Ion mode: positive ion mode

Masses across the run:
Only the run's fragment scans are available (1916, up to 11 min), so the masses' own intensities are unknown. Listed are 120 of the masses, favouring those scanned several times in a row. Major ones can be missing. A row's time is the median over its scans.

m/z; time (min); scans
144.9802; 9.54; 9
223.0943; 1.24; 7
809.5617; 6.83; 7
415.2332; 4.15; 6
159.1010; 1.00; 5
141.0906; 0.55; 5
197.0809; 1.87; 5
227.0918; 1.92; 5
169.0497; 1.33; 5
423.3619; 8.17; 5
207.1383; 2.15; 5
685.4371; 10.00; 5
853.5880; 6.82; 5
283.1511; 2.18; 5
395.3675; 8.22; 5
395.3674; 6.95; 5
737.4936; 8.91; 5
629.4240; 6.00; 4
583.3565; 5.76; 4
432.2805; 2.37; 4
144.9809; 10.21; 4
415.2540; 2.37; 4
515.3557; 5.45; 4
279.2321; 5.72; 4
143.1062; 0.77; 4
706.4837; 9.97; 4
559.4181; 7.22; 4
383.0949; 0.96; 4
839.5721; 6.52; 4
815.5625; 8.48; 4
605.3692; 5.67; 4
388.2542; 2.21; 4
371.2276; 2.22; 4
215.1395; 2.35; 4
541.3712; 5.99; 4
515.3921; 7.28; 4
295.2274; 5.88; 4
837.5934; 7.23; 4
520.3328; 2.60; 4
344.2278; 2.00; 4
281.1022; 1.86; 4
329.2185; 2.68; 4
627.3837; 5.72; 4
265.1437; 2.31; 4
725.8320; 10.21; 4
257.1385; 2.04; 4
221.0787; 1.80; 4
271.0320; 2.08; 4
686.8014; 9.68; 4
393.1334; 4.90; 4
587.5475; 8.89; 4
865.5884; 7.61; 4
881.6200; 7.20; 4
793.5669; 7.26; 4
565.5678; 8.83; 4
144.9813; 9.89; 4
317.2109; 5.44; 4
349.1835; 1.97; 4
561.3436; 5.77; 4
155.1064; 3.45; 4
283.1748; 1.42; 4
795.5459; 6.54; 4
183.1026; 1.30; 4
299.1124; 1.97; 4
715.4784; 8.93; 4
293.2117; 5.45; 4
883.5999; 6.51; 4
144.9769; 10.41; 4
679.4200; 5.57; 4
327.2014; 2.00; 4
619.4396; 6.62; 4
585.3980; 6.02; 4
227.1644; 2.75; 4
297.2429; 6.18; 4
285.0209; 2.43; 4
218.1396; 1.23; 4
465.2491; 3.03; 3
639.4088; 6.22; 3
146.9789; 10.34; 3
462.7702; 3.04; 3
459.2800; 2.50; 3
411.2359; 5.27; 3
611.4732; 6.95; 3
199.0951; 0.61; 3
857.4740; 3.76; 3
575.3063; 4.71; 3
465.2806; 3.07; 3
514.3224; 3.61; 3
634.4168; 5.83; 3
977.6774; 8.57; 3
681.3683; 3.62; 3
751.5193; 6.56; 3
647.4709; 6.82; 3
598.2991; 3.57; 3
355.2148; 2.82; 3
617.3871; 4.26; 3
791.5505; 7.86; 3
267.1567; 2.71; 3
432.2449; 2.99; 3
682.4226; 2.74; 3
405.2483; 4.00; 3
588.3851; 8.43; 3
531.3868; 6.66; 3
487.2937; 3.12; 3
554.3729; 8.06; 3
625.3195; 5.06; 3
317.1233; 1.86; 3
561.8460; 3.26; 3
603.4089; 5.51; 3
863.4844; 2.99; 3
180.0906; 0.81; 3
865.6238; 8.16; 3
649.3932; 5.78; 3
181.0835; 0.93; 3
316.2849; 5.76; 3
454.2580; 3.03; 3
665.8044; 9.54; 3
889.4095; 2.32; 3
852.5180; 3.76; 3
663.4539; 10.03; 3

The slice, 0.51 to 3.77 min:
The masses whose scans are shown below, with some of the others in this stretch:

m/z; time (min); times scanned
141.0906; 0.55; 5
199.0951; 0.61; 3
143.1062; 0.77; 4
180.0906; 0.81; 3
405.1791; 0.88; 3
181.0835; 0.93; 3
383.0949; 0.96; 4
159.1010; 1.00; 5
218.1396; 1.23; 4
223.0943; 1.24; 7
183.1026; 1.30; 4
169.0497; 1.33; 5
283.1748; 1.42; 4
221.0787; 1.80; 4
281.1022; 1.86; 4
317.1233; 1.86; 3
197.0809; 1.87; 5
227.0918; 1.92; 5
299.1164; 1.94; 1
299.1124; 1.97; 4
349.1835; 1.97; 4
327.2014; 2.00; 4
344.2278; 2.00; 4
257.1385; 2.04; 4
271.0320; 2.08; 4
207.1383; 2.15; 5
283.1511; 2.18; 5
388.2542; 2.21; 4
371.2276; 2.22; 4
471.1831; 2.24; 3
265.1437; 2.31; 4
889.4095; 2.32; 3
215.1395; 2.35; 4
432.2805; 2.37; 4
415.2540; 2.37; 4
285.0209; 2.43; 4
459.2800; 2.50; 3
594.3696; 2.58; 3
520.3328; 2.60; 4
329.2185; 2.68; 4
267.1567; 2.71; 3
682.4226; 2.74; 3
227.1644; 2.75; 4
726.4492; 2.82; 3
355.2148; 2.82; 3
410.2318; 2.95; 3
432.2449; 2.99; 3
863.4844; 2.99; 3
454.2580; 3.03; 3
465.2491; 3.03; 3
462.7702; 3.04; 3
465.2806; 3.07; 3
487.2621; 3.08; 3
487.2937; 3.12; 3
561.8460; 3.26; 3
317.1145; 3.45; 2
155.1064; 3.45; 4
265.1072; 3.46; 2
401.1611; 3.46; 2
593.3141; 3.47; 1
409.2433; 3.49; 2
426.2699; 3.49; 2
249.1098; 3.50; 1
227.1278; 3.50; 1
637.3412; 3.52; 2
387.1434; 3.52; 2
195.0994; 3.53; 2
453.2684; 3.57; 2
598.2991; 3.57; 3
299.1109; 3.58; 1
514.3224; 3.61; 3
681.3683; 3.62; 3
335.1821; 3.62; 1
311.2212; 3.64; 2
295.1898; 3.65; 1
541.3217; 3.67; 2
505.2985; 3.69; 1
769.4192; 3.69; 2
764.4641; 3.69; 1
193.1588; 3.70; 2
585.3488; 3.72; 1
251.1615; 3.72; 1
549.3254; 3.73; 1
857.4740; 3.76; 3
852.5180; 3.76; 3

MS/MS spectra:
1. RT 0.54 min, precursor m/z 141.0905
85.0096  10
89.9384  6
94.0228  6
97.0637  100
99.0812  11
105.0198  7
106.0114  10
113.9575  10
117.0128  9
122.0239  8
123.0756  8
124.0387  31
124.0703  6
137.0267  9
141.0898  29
Ion C8H13O2+, likely [M+H]+ of C8H12O2; structure open. A better scan would help confirm this. Confidence 0.70.
Peak formulas, by exact mass:
  m/z 141.0898 C8H13O2+ precursor
  m/z 99.0812 C6H11O+ (C2H2O lost)
  m/z 97.0637 C6H9O+ (C2H4O lost)

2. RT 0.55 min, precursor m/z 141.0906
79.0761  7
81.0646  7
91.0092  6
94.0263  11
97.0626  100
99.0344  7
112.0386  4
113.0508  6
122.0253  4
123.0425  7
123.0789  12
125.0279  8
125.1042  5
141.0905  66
The ion is C8H13O2+. A better scan would help confirm this. Some main peaks are unassigned, so the spectrum may be mixed.

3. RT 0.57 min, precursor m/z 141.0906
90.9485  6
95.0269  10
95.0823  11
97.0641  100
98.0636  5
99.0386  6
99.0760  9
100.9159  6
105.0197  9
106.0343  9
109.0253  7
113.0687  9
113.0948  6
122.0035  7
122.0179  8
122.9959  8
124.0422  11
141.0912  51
Tentative composition C8H13O2+. Confidence 0.81.
Peak formulas, by exact mass:
  m/z 141.0912 C8H13O2+ precursor
  m/z 97.0641 C6H9O+ (C2H4O lost)

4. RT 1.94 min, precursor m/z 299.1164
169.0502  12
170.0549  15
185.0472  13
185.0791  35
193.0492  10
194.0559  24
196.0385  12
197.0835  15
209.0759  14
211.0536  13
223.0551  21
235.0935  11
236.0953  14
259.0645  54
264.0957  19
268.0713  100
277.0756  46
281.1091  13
No confident formula. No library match.

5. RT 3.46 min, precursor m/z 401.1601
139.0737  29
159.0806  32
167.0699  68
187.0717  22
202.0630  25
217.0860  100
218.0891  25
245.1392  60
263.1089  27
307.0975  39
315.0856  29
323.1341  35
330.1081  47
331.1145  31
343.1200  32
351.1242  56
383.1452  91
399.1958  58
The ion is C22H25O7+.

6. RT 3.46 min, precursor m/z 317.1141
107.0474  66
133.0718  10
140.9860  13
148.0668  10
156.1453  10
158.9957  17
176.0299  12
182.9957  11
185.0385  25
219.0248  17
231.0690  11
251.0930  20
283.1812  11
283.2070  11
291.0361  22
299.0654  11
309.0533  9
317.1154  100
The ion is C19H18NaO3+. This ion alone may not settle the call. Some main peaks are unassigned, so the spectrum may be mixed.

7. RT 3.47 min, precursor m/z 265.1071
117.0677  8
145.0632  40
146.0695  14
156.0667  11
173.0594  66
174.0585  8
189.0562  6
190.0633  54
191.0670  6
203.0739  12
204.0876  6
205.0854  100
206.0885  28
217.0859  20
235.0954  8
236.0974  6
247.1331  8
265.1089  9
The ion is C14H17O5+. A better scan would help confirm this. Confidence 0.98.
Peak formulas, by exact mass:
  m/z 265.1089 C14H17O5+ precursor
  m/z 235.0954 C13H15O4+ (CH2O lost)
  m/z 217.0859 C13H13O3+ (CH4O2 lost)
  m/z 205.0854 C12H13O3+ (C2H4O2 lost)
  m/z 173.0594 C11H9O2+ (C3H8O3 lost)

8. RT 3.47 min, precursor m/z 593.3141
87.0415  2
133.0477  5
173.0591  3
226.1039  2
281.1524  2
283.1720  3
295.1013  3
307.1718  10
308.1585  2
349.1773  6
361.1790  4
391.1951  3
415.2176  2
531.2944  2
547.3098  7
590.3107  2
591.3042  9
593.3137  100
Losses from the precursor: CH2O2 to 547.3098. No confident formula. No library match.

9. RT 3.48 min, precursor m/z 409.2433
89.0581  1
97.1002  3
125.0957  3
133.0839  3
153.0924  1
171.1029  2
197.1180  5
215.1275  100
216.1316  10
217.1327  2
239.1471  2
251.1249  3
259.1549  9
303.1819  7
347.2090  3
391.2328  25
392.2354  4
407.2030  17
[M+H]+ of C19H36O9; a weak lead is C#CCOCCOCCOCCOCCOCCOCCOCCOCCO or something close to it. A better scan would help confirm this. Confidence 0.51.
Peak formulas, by exact mass:
  m/z 391.2328 C19H35O8+ (H2O lost)
  m/z 215.1275 C11H19O4+ (C8H18O5 lost)
Possible structures for C19H36O9 [M+H]+ (probability):
  C#CCOCCOCCOCCOCCOCCOCCOCCOCCO: 35%
  CC(C)=CC(=O)OCCOCCOCCOCCOCCOCCOCCO: 5%
  something else: 60%

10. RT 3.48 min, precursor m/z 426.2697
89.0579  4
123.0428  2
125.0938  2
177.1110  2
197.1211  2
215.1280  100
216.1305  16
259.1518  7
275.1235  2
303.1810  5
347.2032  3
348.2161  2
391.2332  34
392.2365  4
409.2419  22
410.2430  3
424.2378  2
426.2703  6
Comes out with scan 9, and together they fit one molecule, C19H36O9, as [M+H]+ there and [M+NH4]+ here. So this ion is probably C19H40NO9+.
Peak formulas, by exact mass:
  m/z 426.2703 C19H40NO9+ precursor
  m/z 409.2419 C19H37O9+ (NH3 lost)
  m/z 391.2332 C19H35O8+ (H2O + NH3 lost)
  m/z 215.1280 C11H19O4+
Possible structures for C19H36O9 [M+NH4]+ (probability):
  O=C(O)CCCCCCCC(=O)OCCOCCOCCOCCOCCO (in silico): 16%
  something else: 84%

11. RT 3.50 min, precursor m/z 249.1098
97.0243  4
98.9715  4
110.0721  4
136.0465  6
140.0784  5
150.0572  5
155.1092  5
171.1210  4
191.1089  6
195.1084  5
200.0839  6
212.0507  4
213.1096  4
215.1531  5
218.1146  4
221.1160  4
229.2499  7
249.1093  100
Tentative composition C12H18NaO4+. A better scan would help confirm this.

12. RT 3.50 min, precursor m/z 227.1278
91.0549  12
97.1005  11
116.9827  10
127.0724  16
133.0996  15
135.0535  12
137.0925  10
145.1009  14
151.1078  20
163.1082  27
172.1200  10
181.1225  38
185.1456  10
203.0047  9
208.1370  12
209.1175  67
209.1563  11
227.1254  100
Losses from the precursor: H2O to 209.1175, CH2O2 to 181.1225. By mass alone: 97.1005 C7H13+. No confident formula. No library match.

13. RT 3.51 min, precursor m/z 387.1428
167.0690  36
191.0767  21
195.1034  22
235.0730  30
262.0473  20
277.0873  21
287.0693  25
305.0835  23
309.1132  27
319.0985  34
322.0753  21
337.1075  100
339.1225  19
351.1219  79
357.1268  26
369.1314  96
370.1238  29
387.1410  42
Tentative composition C21H23O7+.

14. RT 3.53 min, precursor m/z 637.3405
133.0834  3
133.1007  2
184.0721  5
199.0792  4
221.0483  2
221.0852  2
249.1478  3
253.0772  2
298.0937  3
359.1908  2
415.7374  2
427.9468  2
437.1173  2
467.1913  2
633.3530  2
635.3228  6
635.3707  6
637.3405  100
By mass alone: 133.1007 C10H13+. No confident formula. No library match.

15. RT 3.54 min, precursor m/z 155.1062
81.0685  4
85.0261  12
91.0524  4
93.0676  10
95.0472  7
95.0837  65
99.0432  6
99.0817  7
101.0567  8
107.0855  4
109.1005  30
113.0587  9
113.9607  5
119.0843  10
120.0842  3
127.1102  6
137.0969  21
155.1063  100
Tentative composition C9H15O2+. A better scan would help confirm this.

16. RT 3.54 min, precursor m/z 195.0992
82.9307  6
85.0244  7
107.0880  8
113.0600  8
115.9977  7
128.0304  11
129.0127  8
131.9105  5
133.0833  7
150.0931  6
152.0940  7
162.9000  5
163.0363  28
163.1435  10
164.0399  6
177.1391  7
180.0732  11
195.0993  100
Tentative composition C9H16NaO3+. A better scan would help confirm this.

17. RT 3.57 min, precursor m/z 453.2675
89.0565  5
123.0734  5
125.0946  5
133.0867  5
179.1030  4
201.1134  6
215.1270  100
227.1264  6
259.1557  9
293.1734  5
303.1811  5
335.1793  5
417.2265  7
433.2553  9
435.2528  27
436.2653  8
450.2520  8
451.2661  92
Tentative composition C21H41O10+. A better scan would help confirm this.

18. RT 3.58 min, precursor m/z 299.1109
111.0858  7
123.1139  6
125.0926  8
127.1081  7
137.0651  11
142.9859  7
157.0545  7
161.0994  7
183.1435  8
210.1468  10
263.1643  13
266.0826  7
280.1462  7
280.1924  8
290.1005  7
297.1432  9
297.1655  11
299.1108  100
Tentative composition C12H20NaO7+. A better scan would help confirm this.

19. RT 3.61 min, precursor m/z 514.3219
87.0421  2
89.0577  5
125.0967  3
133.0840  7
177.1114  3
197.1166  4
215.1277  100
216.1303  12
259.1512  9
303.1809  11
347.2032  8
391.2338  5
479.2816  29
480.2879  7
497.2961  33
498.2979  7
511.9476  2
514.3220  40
Tentative composition C23H48NO11+. This ion alone may not settle the call. Confidence 0.86.
Peak formulas, by exact mass:
  m/z 514.3220 C23H48NO11+ precursor
  m/z 497.2961 C23H45O11+ (NH3 lost)
  m/z 215.1277 C11H19O4+

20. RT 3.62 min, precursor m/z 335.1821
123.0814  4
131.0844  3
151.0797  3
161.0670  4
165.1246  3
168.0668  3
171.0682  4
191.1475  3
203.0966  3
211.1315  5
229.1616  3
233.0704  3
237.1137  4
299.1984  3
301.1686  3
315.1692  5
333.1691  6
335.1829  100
Tentative composition C17H28NaO5+. A better scan would help confirm this.

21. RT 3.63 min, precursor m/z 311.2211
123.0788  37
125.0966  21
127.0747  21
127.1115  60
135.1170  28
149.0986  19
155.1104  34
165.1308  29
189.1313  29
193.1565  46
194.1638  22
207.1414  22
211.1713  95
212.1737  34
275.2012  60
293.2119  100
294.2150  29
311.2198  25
The ion is C18H31O4+. A better scan would help confirm this.

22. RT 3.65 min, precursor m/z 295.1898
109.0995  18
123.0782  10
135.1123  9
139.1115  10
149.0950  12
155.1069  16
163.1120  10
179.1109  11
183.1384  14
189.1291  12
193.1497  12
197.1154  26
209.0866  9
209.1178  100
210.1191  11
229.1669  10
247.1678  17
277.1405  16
Tentative composition C17H27O4+. Confidence 0.82.
Peak formulas, by exact mass:
  m/z 247.1678 C16H23O2+ (CH4O2 lost)
  m/z 209.1178 C12H17O3+ (C5H10O lost)
  m/z 183.1384 C11H19O2+ (C6H8O2 lost)
  m/z 163.1120 C11H15O+ (C6H12O3 lost)
  m/z 155.1069 C9H15O2+ (C8H12O2 lost)
  m/z 149.0950 C10H13O+ (C7H14O3 lost)
  m/z 139.1115 C9H15O+ (C8H12O3 lost)

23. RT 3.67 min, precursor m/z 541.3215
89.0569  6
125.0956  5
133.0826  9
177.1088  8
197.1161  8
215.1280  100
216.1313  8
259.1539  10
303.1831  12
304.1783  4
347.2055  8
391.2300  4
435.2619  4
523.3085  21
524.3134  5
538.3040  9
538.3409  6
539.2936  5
Ion C25H49O12+, likely [M+H]+ of C25H48O12; structure open. A better scan would help confirm this. Confidence 0.90.
Peak formulas, by exact mass:
  m/z 523.3085 C25H47O11+ (H2O lost)
  m/z 347.2055 C17H31O7+ (C8H18O5 lost)
  m/z 259.1539 C13H23O5+
  m/z 215.1280 C11H19O4+
  m/z 197.1161 C11H17O3+
  m/z 125.0956 C8H13O+
Possible structures for C25H48O12 [M+H]+ (probability):
  O=C(O)CCCCCCCC(=O)OCCOCCOCCOCCOCCOCCOCCOCCO (in silico): 15%
  something else: 85%

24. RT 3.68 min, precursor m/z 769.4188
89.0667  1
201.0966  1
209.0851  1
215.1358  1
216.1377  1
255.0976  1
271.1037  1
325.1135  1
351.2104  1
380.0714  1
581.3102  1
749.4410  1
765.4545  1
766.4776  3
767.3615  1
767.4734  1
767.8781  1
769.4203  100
Tentative composition C34H66NaO17+. This ion alone may not settle the call.

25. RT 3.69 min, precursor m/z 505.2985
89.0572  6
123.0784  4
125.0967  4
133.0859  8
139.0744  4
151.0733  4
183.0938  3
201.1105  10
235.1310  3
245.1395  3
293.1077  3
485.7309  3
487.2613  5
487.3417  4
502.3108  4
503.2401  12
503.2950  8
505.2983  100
By mass alone: 133.0859 C6H13O3+. Possible markers: 133.0859 (polyethylene glycol unit). No confident formula. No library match.

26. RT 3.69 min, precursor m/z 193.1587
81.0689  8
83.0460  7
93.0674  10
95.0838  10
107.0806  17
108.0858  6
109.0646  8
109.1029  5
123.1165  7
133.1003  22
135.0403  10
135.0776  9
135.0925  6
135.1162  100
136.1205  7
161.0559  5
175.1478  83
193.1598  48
Ion C13H21O+, likely [M+H]+ of C13H20O; structure open. A better scan would help confirm this. Confidence 0.70.
Peak formulas, by exact mass:
  m/z 193.1598 C13H21O+ precursor
  m/z 175.1478 C13H19+ (H2O lost)
  m/z 135.1162 C10H15+ (C3H6O lost)
  m/z 133.1003 C10H13+ (C3H8O lost)
  m/z 123.1165 C9H15+ (C4H6O lost)
  m/z 109.0646 C7H9O+ (C6H12 lost)
  m/z 81.0689 C6H9+ (C7H12O lost)
Possible structures for C13H20O [M+H]+ (probability):
  1-(3-methyl-6-prop-1-en-2-ylcyclohex-2-en-1-yl)propan-2-one, C=C(C)C1CCC(C)=CC1CC(C)=O: 7%
  CC(=O)CCC1=C(C)C=CCC1(C)C: 7%
  something else: 86%

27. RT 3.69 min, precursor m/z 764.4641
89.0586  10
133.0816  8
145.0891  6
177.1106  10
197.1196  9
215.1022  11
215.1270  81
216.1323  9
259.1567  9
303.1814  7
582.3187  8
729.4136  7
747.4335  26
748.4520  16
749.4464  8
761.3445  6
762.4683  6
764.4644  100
Ion C34H70NO17+, likely [M+NH4]+ of C34H66O17; structure open. A better scan would help confirm this. Confidence 0.74.
Peak formulas, by exact mass:
  m/z 764.4644 C34H70NO17+ precursor
  m/z 747.4335 C34H67O17+ (NH3 lost)
  m/z 259.1567 C16H21NO2+•
  m/z 215.1270 C11H19O4+
  m/z 197.1196 C14H15N+•
  m/z 89.0586 C4H9O2+

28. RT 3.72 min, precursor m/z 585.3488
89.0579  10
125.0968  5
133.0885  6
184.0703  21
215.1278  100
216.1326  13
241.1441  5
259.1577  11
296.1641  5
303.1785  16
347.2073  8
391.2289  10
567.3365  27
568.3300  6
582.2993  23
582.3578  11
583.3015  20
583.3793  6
Tentative composition C27H53O13+. This ion alone may not settle the call. Confidence 0.68.
Peak formulas, by exact mass:
  m/z 567.3365 C27H51O12+ (H2O lost)
  m/z 347.2073 C17H31O7+
  m/z 303.1785 C15H27O6+
  m/z 241.1441 C13H21O4+
  m/z 215.1278 C11H19O4+
  m/z 125.0968 C8H13O+

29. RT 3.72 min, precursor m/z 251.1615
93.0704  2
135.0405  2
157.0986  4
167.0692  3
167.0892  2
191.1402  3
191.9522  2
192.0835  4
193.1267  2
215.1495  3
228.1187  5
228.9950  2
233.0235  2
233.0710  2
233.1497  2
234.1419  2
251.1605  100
Tentative composition C13H24NaO3+.

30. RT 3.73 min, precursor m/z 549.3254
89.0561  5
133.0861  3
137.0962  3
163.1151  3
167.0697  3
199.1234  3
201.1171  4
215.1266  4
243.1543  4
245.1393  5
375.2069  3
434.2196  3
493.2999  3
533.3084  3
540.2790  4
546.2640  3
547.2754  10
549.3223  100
By mass alone: 137.0962 C9H13O+, 133.0861 C6H13O3+. Possible markers: 133.0861 (polyethylene glycol unit). No confident formula. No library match.

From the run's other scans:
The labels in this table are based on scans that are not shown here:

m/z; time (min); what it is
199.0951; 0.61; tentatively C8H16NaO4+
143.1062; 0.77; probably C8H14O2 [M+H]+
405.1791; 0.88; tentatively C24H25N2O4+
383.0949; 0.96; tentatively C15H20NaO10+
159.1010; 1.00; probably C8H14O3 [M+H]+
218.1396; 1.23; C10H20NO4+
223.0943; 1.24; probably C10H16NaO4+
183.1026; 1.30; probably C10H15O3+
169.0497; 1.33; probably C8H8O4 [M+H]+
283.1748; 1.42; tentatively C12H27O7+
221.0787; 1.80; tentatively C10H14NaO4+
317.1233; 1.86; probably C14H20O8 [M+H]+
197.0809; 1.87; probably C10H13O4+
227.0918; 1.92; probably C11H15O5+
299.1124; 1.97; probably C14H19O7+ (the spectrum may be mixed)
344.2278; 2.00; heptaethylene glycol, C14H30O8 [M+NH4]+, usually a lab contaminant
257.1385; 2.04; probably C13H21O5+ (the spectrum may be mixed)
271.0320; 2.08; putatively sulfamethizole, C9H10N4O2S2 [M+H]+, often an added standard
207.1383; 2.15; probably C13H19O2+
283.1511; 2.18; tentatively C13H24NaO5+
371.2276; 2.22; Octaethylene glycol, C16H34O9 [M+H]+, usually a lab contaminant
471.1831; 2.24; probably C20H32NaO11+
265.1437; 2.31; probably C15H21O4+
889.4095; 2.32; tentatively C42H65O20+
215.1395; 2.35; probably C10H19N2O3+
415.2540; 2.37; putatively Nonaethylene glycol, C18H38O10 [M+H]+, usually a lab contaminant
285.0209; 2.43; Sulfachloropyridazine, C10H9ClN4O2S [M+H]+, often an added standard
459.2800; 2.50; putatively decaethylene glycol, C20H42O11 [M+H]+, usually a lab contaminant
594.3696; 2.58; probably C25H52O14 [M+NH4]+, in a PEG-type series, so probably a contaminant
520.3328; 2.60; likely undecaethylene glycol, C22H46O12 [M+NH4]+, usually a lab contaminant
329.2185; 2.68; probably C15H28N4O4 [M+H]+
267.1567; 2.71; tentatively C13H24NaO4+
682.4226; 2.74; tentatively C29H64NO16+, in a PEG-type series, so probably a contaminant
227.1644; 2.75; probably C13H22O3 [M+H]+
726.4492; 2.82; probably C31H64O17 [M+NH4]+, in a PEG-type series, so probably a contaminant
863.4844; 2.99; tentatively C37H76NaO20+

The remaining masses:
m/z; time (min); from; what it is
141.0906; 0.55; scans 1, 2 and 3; probably C8H12O2 [M+H]+
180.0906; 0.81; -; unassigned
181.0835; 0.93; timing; probably [M+Na]+ of the molecule that gives 159.1010 (C8H14O3)
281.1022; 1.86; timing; probably [M+H-2H2O]+ of the molecule that gives 317.1233 (C14H20O8)
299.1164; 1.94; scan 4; unassigned
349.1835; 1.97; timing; probably [M+Na]+ of the molecule that gives 344.2278 (heptaethylene glycol), usually a lab contaminant
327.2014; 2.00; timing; probably [M+H]+ of the molecule that gives 344.2278 (heptaethylene glycol), usually a lab contaminant
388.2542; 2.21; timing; probably [M+NH4]+ of the molecule that gives 371.2276 (Octaethylene glycol), usually a lab contaminant
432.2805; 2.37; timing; probably [M+NH4]+ of the molecule that gives 415.2540 (putatively Nonaethylene glycol), usually a lab contaminant
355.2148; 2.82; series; probably a PEG-type polymer or detergent, one of a series with steps of C2H4O
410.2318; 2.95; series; probably a PEG-type polymer or detergent, one of a series with steps of C2H4O
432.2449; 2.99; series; probably a PEG-type polymer or detergent, one of a series with steps of C2H4O
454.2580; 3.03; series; probably a PEG-type polymer or detergent, one of a series with steps of C2H4O
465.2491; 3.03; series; probably a PEG-type polymer or detergent, one of a series with steps of C2H4O
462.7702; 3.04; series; probably a PEG-type polymer or detergent, one of a series with steps of C2H4O
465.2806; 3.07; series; probably a PEG-type polymer or detergent, one of a series with steps of C2H4O
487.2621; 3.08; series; probably a PEG-type polymer or detergent, one of a series with steps of C2H4O
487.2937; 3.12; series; probably a PEG-type polymer or detergent, one of a series with steps of C2H4O
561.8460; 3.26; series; probably a PEG-type polymer or detergent, one of a series with steps of C2H4O
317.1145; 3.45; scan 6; probably C19H18NaO3+ (the spectrum may be mixed)
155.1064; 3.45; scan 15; tentatively C9H15O2+
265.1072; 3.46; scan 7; probably C14H17O5+
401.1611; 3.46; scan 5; probably C22H25O7+
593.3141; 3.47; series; probably a PEG-type polymer or detergent, one of a series with steps of C2H4O
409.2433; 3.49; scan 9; tentatively C#CCOCCOCCOCCOCCOCCOCCOCCOCCO or an isomer, C19H36O9 [M+H]+, usually a lab contaminant
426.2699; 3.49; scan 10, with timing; probably [M+NH4]+ of the molecule that gives 409.2433 (tentatively C#CCOCCOCCOCCOCCOCCOCCOCCOCCO or an isomer), usually a lab contaminant
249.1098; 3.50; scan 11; tentatively C12H18NaO4+
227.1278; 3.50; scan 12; unassigned
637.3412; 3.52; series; probably a PEG-type polymer or detergent, one of a series with steps of C2H4O
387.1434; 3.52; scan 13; tentatively C21H23O7+
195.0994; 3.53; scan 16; tentatively C9H16NaO3+
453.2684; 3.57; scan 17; tentatively C21H41O10+, in a PEG-type series, so probably a contaminant
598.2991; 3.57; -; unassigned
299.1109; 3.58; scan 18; tentatively C12H20NaO7+
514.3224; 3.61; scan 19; tentatively C23H48NO11+, in a PEG-type series, so probably a contaminant
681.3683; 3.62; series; probably a PEG-type polymer or detergent, one of a series with steps of C2H4O
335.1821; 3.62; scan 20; tentatively C17H28NaO5+
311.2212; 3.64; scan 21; probably C18H31O4+
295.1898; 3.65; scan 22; tentatively C17H27O4+
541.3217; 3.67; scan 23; probably C25H48O12 [M+H]+, in a PEG-type series, so probably a contaminant
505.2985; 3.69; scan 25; unassigned
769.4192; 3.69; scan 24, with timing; probably [M+Na]+ of the molecule that gives 764.4641 (C34H66O17), in a PEG-type series, so probably a contaminant
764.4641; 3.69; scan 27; probably C34H66O17 [M+NH4]+, in a PEG-type series, so probably a contaminant
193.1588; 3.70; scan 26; probably C13H20O [M+H]+
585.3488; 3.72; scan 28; tentatively C27H53O13+, in a PEG-type series, so probably a contaminant
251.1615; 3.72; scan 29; tentatively C13H24NaO3+
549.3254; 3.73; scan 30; unassigned
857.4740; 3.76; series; probably a PEG-type polymer or detergent, one of a series with steps of C2H4O
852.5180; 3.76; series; probably a PEG-type polymer or detergent, one of a series with steps of C2H4O

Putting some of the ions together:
- At 1.00 min, 2 masses probably come from one molecule, C8H14O3: 159.1010 [M+H]+ and 181.0835 [M+Na]+.
- At 1.86 min, 2 masses probably come from one molecule, C14H20O8: 317.1233 [M+H]+ and 281.1022 [M+H-2H2O]+.
- At 2.00 min, 3 masses probably come from one molecule, heptaethylene glycol (C14H30O8), usually a lab contaminant: 344.2278 [M+NH4]+, 327.2014 [M+H]+ and 349.1835 [M+Na]+.
- At 2.22 min, 2 masses probably come from one molecule, Octaethylene glycol (C16H34O9), usually a lab contaminant: 371.2276 [M+H]+ and 388.2542 [M+NH4]+.
- At 2.37 min, 2 masses probably come from one molecule, putatively Nonaethylene glycol (C18H38O10), usually a lab contaminant: 415.2540 [M+H]+ and 432.2805 [M+NH4]+.
- At 3.49 min, 2 masses probably come from one molecule, tentatively C#CCOCCOCCOCCOCCOCCOCCOCCOCCO or an isomer (C19H36O9), usually a lab contaminant: 409.2433 [M+H]+ and 426.2699 [M+NH4]+.
- At 3.69 min, 2 masses probably come from one molecule, C34H66O17, in a PEG-type series, so probably a contaminant: 764.4641 [M+NH4]+ and 769.4192 [M+Na]+.